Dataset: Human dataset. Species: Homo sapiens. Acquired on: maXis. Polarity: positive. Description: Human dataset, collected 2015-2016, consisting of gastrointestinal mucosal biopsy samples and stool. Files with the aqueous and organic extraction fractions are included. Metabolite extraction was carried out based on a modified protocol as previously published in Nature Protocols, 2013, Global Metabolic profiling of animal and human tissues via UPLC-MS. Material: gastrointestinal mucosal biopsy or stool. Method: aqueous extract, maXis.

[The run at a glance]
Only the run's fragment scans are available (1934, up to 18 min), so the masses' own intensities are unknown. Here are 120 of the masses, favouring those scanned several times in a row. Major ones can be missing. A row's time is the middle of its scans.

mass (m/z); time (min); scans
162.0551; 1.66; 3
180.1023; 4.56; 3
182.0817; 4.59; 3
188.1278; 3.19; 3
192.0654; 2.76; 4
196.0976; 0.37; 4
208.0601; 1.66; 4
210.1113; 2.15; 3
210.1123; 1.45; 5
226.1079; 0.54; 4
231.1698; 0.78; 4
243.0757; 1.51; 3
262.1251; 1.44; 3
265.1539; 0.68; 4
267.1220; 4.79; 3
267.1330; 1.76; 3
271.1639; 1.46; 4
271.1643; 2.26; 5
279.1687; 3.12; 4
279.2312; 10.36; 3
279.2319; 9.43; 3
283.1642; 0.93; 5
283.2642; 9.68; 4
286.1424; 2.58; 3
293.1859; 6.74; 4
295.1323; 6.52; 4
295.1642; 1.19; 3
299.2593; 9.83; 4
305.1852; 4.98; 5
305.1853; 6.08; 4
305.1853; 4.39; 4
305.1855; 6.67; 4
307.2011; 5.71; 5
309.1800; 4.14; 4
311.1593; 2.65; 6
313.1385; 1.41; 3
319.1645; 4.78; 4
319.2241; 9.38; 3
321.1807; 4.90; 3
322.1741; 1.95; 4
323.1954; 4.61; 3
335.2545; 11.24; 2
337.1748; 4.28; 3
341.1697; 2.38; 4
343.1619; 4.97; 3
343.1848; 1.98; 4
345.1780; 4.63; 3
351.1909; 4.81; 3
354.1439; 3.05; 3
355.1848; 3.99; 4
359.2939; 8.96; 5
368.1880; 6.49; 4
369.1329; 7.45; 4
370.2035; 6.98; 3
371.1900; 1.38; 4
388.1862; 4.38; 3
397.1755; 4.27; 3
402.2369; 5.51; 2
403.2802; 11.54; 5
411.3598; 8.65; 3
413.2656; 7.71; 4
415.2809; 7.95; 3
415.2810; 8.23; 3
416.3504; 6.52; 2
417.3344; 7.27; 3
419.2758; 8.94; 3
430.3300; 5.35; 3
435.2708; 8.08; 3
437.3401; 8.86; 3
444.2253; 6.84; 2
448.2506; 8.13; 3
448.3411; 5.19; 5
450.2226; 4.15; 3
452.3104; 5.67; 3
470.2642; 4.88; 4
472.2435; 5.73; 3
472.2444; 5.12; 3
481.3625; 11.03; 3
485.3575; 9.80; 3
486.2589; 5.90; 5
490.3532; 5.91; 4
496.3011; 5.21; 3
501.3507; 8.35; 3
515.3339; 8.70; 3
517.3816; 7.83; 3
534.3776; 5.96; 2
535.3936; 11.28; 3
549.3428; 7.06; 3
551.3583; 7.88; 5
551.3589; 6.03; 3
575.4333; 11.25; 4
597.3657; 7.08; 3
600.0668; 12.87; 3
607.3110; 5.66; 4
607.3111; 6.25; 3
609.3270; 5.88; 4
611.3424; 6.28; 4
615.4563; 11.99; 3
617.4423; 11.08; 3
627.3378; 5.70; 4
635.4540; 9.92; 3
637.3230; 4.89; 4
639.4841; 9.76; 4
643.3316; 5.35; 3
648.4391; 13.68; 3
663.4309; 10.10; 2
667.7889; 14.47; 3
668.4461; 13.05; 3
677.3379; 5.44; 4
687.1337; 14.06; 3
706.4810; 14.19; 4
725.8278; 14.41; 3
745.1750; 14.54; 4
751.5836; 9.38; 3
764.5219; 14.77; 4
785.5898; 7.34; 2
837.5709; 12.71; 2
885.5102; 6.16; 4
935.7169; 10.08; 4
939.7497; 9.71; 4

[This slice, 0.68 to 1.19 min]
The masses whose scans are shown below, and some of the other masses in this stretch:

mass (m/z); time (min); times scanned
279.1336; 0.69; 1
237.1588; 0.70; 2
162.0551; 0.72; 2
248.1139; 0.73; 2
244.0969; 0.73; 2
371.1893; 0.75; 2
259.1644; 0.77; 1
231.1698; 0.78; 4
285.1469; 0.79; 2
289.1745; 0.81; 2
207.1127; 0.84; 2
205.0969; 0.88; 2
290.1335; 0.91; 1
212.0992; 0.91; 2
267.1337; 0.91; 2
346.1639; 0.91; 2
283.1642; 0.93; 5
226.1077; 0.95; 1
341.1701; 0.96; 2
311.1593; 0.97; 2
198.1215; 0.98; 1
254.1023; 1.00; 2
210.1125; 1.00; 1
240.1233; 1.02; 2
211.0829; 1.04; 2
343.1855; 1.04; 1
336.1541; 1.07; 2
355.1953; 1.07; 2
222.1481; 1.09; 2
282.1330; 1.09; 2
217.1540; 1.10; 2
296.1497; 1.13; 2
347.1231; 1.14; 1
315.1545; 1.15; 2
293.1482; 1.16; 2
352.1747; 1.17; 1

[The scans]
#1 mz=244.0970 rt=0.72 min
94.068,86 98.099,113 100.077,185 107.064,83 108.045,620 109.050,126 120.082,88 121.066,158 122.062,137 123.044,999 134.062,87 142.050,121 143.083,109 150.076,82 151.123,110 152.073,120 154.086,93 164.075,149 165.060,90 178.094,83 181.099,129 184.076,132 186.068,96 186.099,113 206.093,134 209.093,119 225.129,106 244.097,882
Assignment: Tentative composition C14H14NO3+. Confidence 0.59.
Annotated peaks: 108.045: C6H6NO+ (loss of C8H8O2); 120.082: C8H10N+ (loss of C6H4O3); 121.066: C8H9O+ (loss of C6H5NO2); 123.044: C7H7O2+ (loss of C7H7NO); 142.050: C6H8NO3+ (loss of C8H6); 184.076: C12H10NO+ (loss of C2H4O2); 244.097: precursor
Ranked candidates for C14H13NO3 [M+H]+: 0.14 methyl 4-(4-aminophenoxy)benzoate, COC(=O)c1ccc(Oc2ccc(N)cc2)cc1; 0.86 something else

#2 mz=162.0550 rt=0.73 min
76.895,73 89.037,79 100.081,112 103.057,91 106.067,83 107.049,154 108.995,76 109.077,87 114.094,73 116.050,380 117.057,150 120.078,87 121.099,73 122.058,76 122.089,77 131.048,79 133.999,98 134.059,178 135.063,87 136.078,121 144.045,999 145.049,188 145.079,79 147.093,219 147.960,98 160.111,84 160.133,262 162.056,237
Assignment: Ion C9H8NO2+, likely [M+H]+ of C9H7NO2; structure open. Confidence 0.92.
Annotated peaks: 107.049: C7H7O+ (loss of C2HNO); 116.050: C8H6N+ (loss of CH2O2); 117.057: C8H7N+•; 144.045: C9H6NO+ (loss of H2O); 162.056: precursor
Ranked candidates for C9H7NO2 [M+H]+: 0.07 Quinoline-4,8-diol, Oc1ccnc2c(O)cccc12; 0.05 Jineol, Oc1cnc2c(O)cccc2c1; 0.04 quinoline-2,6-diol, Oc1ccc2nc(O)ccc2c1; 0.84 something else

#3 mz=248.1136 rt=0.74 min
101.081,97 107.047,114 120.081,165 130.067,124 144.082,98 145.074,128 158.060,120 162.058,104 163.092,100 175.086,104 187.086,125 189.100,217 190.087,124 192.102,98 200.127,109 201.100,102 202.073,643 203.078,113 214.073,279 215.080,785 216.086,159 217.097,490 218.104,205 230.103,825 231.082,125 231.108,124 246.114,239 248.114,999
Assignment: Tentative composition C11H14N5O2+. Confidence 0.59.
Annotated peaks: 107.047: C5H5N3+•; 120.081: C8H10N+ (loss of C3H4N4O2); 175.086: C10H11N2O+ (loss of CH3N3O); 189.100: C9H11N5+•; 201.100: C10H11N5+•; 202.073: C9H8N5O+ (loss of C2H6O); 214.073: C10H8N5O+; 215.080: C10H9N5O+•; 217.097: C10H11N5O+•; 218.104: C10H12N5O+ (loss of CH2O); 230.103: C11H12N5O+ (loss of H2O); 248.114: precursor

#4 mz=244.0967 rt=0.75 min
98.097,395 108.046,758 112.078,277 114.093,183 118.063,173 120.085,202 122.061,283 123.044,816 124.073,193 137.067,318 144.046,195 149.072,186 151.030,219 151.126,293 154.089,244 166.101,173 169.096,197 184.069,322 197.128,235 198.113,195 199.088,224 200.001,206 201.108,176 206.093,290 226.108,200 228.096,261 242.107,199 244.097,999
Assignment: Tentative composition C14H14NO3+. Much of the strong signal is not assigned to this ion.

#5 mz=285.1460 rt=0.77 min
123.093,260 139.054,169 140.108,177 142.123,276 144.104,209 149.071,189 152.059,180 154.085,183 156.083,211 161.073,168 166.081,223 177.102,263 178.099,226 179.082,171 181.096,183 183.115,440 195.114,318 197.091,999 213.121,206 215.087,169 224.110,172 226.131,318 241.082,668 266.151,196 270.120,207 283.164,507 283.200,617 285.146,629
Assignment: Tentative composition C13H21N2O5+. A better scan would help confirm this.

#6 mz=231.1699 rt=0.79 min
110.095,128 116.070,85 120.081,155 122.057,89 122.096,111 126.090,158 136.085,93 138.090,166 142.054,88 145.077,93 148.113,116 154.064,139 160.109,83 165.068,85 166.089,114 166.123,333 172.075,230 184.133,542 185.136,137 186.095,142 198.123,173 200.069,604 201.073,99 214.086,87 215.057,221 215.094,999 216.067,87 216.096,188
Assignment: Fragments with one fitting formula: 116.070 C5H10NO2+. No formula scored well. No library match.

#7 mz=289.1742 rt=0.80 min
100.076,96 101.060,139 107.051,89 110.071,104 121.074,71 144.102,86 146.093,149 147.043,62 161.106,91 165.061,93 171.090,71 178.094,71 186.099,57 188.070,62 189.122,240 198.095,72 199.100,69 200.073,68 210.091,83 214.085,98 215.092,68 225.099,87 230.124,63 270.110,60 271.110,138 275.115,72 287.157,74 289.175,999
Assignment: No formula scored well. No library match.

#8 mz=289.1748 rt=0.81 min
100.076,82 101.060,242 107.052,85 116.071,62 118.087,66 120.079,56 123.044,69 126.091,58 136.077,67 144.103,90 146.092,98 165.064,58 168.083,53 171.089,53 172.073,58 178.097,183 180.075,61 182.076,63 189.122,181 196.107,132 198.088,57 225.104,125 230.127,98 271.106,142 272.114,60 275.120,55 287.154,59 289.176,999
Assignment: Fragments with one fitting formula: 144.103 C7H14NO2+, 118.087 C5H12NO2+, 116.071 C5H10NO2+. No formula scored well. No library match.

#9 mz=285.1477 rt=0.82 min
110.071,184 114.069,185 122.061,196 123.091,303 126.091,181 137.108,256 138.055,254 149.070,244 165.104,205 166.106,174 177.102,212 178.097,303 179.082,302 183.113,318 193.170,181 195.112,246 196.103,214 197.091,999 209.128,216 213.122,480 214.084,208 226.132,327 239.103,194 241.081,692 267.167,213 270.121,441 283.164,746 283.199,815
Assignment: Fragments with one fitting formula: 137.108 C8H13N2+. No formula scored well. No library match.

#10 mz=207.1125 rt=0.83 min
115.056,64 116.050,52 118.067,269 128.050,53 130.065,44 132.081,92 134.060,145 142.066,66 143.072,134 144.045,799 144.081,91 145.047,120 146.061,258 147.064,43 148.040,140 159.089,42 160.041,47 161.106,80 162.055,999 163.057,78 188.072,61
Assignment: Ion C11H15N2O2+, likely [M+H]+ of C11H14N2O2; structure open. Confidence 0.73.
Annotated peaks: 116.050: C8H6N+ (loss of C3H9NO2); 128.050: C9H6N+; 130.065: C9H8N+ (loss of C2H7NO2); 132.081: C9H10N+ (loss of C2H5NO2); 134.060: C8H8NO+ (loss of C3H7NO); 142.066: C10H8N+; 143.072: C10H9N+•; 144.045: C9H6NO+; 144.081: C10H10N+ (loss of CH5NO2); 146.061: C9H8NO+ (loss of C2H7NO); 148.040: C8H6NO2+ (loss of C3H9N); 161.106: C10H13N2+ (loss of CH2O2); 162.055: C9H8NO2+ (loss of C2H7N)

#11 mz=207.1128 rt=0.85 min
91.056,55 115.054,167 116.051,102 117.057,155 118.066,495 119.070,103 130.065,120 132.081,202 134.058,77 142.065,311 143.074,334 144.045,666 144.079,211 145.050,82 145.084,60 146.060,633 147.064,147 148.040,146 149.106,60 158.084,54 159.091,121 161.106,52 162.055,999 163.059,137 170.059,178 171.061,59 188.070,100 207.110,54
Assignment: Ion C11H15N2O2+, likely [M+H]+ of C11H14N2O2; structure open. Confidence 0.75.
Annotated peaks: 115.054: C9H7+ (loss of C2H8N2O2); 117.057: C8H7N+•; 118.066: C8H8N+ (loss of C3H7NO2); 130.065: C9H8N+ (loss of C2H7NO2); 132.081: C9H10N+ (loss of C2H5NO2); 142.065: C10H8N+; 143.074: C10H9N+•; 144.045: C9H6NO+; 146.060: C9H8NO+ (loss of C2H7NO); 148.040: C8H6NO2+ (loss of C3H9N); 159.091: C10H11N2+ (loss of CH4O2); 161.106: C10H13N2+ (loss of CH2O2); 162.055: C9H8NO2+ (loss of C2H7N)

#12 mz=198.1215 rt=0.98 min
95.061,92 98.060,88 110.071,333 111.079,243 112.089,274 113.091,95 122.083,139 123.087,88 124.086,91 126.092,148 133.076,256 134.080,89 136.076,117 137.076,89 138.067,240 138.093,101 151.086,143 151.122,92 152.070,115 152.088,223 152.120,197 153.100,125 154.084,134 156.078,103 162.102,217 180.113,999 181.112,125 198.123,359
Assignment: Precursor loses 2 H2O to 162.102, CH3NO to 153.100. No formula scored well. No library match.

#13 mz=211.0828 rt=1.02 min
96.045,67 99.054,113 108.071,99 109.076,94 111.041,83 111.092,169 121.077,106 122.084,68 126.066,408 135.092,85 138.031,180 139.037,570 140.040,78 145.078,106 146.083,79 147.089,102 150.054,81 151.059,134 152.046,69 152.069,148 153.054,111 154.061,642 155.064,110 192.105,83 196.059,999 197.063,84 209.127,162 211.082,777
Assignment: Ion formula C8H11N4O3+; adduct and structure open. Confidence 0.95.
Annotated peaks: 96.045: C5H6NO+ (loss of C3H5N3O2); 99.054: C4H7N2O+ (loss of C4H4N2O2); 109.076: C6H9N2+ (loss of C2H2N2O3); 111.092: C6H11N2+ (loss of C2N2O3); 121.077: C7H9N2+ (loss of CH2N2O3); 126.066: C5H8N3O+ (loss of C3H3NO2); 138.031: C5H4N3O2+ (loss of C3H7NO); 139.037: C5H5N3O2+•; 152.046: C6H6N3O2+ (loss of C2H5NO); 154.061: C6H8N3O2+ (loss of C2H3NO); 196.059: C7H8N4O3+•; 211.082: precursor

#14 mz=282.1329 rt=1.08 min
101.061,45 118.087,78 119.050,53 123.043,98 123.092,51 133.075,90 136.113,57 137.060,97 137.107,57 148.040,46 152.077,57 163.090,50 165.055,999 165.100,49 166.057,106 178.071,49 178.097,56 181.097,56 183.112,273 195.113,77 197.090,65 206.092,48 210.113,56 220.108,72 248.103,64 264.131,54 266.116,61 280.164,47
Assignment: Ion formula C14H20NO5+; adduct and structure open. Confidence 0.97.
Annotated peaks: 101.061: C5H9O2+ (loss of C9H11NO3); 118.087: C5H12NO2+ (loss of C9H8O3); 119.050: C8H7O+ (loss of C6H13NO4); 123.043: C7H7O2+ (loss of C7H13NO3); 136.113: C9H14N+ (loss of C5H6O5); 137.060: C8H9O2+ (loss of C6H11NO3); 148.040: C8H6NO2+ (loss of C6H14O3); 165.055: C9H9O3+ (loss of C5H11NO2); 178.071: C6H12NO5+ (loss of C8H8); 210.113: C11H16NO3+ (loss of C3H4O2)

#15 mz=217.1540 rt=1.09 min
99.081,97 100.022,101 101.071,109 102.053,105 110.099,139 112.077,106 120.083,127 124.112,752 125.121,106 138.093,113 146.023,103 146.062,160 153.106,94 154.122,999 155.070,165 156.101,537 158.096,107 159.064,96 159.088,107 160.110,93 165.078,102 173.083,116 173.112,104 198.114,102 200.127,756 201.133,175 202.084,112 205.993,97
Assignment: Tentative composition C10H21N2O3+. Confidence 0.86.
Annotated peaks: 99.081: C6H11O+ (loss of C4H10N2O2); 101.071: C4H9N2O+ (loss of C6H12O2); 124.112: C8H14N+ (loss of C2H7NO3); 154.122: C9H16NO+ (loss of CH5NO2); 200.127: C10H18NO3+ (loss of NH3)

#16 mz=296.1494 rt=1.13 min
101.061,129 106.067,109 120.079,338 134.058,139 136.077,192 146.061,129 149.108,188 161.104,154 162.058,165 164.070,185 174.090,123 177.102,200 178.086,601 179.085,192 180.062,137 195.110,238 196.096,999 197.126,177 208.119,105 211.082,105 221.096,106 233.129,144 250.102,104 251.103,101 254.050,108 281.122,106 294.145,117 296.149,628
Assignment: Ion C15H22NO5+, likely [M+H]+ of C15H21NO5; structure open. Confidence 0.82.
Annotated peaks: 136.077: C8H10NO+ (loss of C7H12O4); 146.061: C9H8NO+ (loss of C6H14O4); 164.070: C9H10NO2+ (loss of C6H12O3); 174.090: C11H12NO+ (loss of C4H10O4); 178.086: C10H12NO2+ (loss of C5H10O3); 179.085: C14H11+; 196.096: C10H14NO3+ (loss of C5H8O2); 208.119: C8H18NO5+ (loss of C7H4)

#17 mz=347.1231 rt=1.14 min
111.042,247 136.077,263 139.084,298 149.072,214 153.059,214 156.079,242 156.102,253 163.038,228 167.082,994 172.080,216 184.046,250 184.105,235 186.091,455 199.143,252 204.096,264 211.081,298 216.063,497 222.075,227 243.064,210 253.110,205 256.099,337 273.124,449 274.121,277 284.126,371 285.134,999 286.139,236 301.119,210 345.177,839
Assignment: Precursor loses CH2O2 to 301.119, C2H2O3 to 273.124. Fragments with one fitting formula: 136.077 C8H10NO+. Commonly read as 136.077 (tyrosine immonium), though other structures fit. No formula scored well. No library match.

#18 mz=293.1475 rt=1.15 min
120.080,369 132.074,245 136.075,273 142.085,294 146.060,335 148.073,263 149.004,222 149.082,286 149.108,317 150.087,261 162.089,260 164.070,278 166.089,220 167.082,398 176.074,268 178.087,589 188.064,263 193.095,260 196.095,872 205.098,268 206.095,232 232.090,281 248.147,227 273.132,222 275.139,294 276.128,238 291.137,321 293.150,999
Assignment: Ion C15H21N2O4+, likely [M+H]+ of C15H20N2O4; structure open. A better scan would help confirm this. Confidence 0.75.
Annotated peaks: 136.075: C8H10NO+ (loss of C7H11NO3); 146.060: C9H8NO+ (loss of C6H13NO3); 149.082: C6H13O4+ (loss of C9H8N2); 149.108: C9H13N2+ (loss of C6H8O4); 164.070: C9H10NO2+ (loss of C6H11NO2); 167.082: C8H11N2O2+ (loss of C7H10O2); 178.087: C10H12NO2+ (loss of C5H9NO2); 196.095: C10H14NO3+ (loss of C5H7NO); 205.098: C11H13N2O2+ (loss of C4H8O2); 275.139: C15H19N2O3+ (loss of H2O); 293.150: precursor

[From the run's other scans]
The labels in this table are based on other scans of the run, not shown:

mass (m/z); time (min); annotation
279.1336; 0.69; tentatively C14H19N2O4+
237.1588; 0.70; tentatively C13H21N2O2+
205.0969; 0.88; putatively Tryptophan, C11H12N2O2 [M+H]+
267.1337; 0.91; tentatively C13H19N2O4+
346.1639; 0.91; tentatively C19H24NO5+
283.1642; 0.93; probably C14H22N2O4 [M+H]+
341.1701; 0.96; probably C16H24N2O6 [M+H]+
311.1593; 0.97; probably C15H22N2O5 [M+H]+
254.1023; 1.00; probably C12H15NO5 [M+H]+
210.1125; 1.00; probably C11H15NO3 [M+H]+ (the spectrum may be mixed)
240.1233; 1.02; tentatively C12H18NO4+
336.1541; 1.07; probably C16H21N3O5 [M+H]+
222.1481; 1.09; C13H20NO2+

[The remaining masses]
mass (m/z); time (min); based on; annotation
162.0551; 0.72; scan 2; probably C9H7NO2 [M+H]+
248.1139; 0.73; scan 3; tentatively C11H14N5O2+
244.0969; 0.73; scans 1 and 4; tentatively C14H14NO3+
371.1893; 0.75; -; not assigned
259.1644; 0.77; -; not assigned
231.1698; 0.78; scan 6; not assigned
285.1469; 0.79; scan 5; tentatively C13H21N2O5+
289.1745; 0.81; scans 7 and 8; not assigned
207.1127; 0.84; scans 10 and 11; probably C11H14N2O2 [M+H]+
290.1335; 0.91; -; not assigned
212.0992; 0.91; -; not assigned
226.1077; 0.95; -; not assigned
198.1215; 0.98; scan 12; not assigned
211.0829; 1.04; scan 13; C8H11N4O3+
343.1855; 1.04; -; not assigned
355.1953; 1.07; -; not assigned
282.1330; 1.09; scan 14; C14H20NO5+
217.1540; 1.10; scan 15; tentatively C10H21N2O3+
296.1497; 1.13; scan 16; probably C15H21NO5 [M+H]+
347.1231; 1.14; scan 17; not assigned
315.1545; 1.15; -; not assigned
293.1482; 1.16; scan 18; probably C15H20N2O4 [M+H]+
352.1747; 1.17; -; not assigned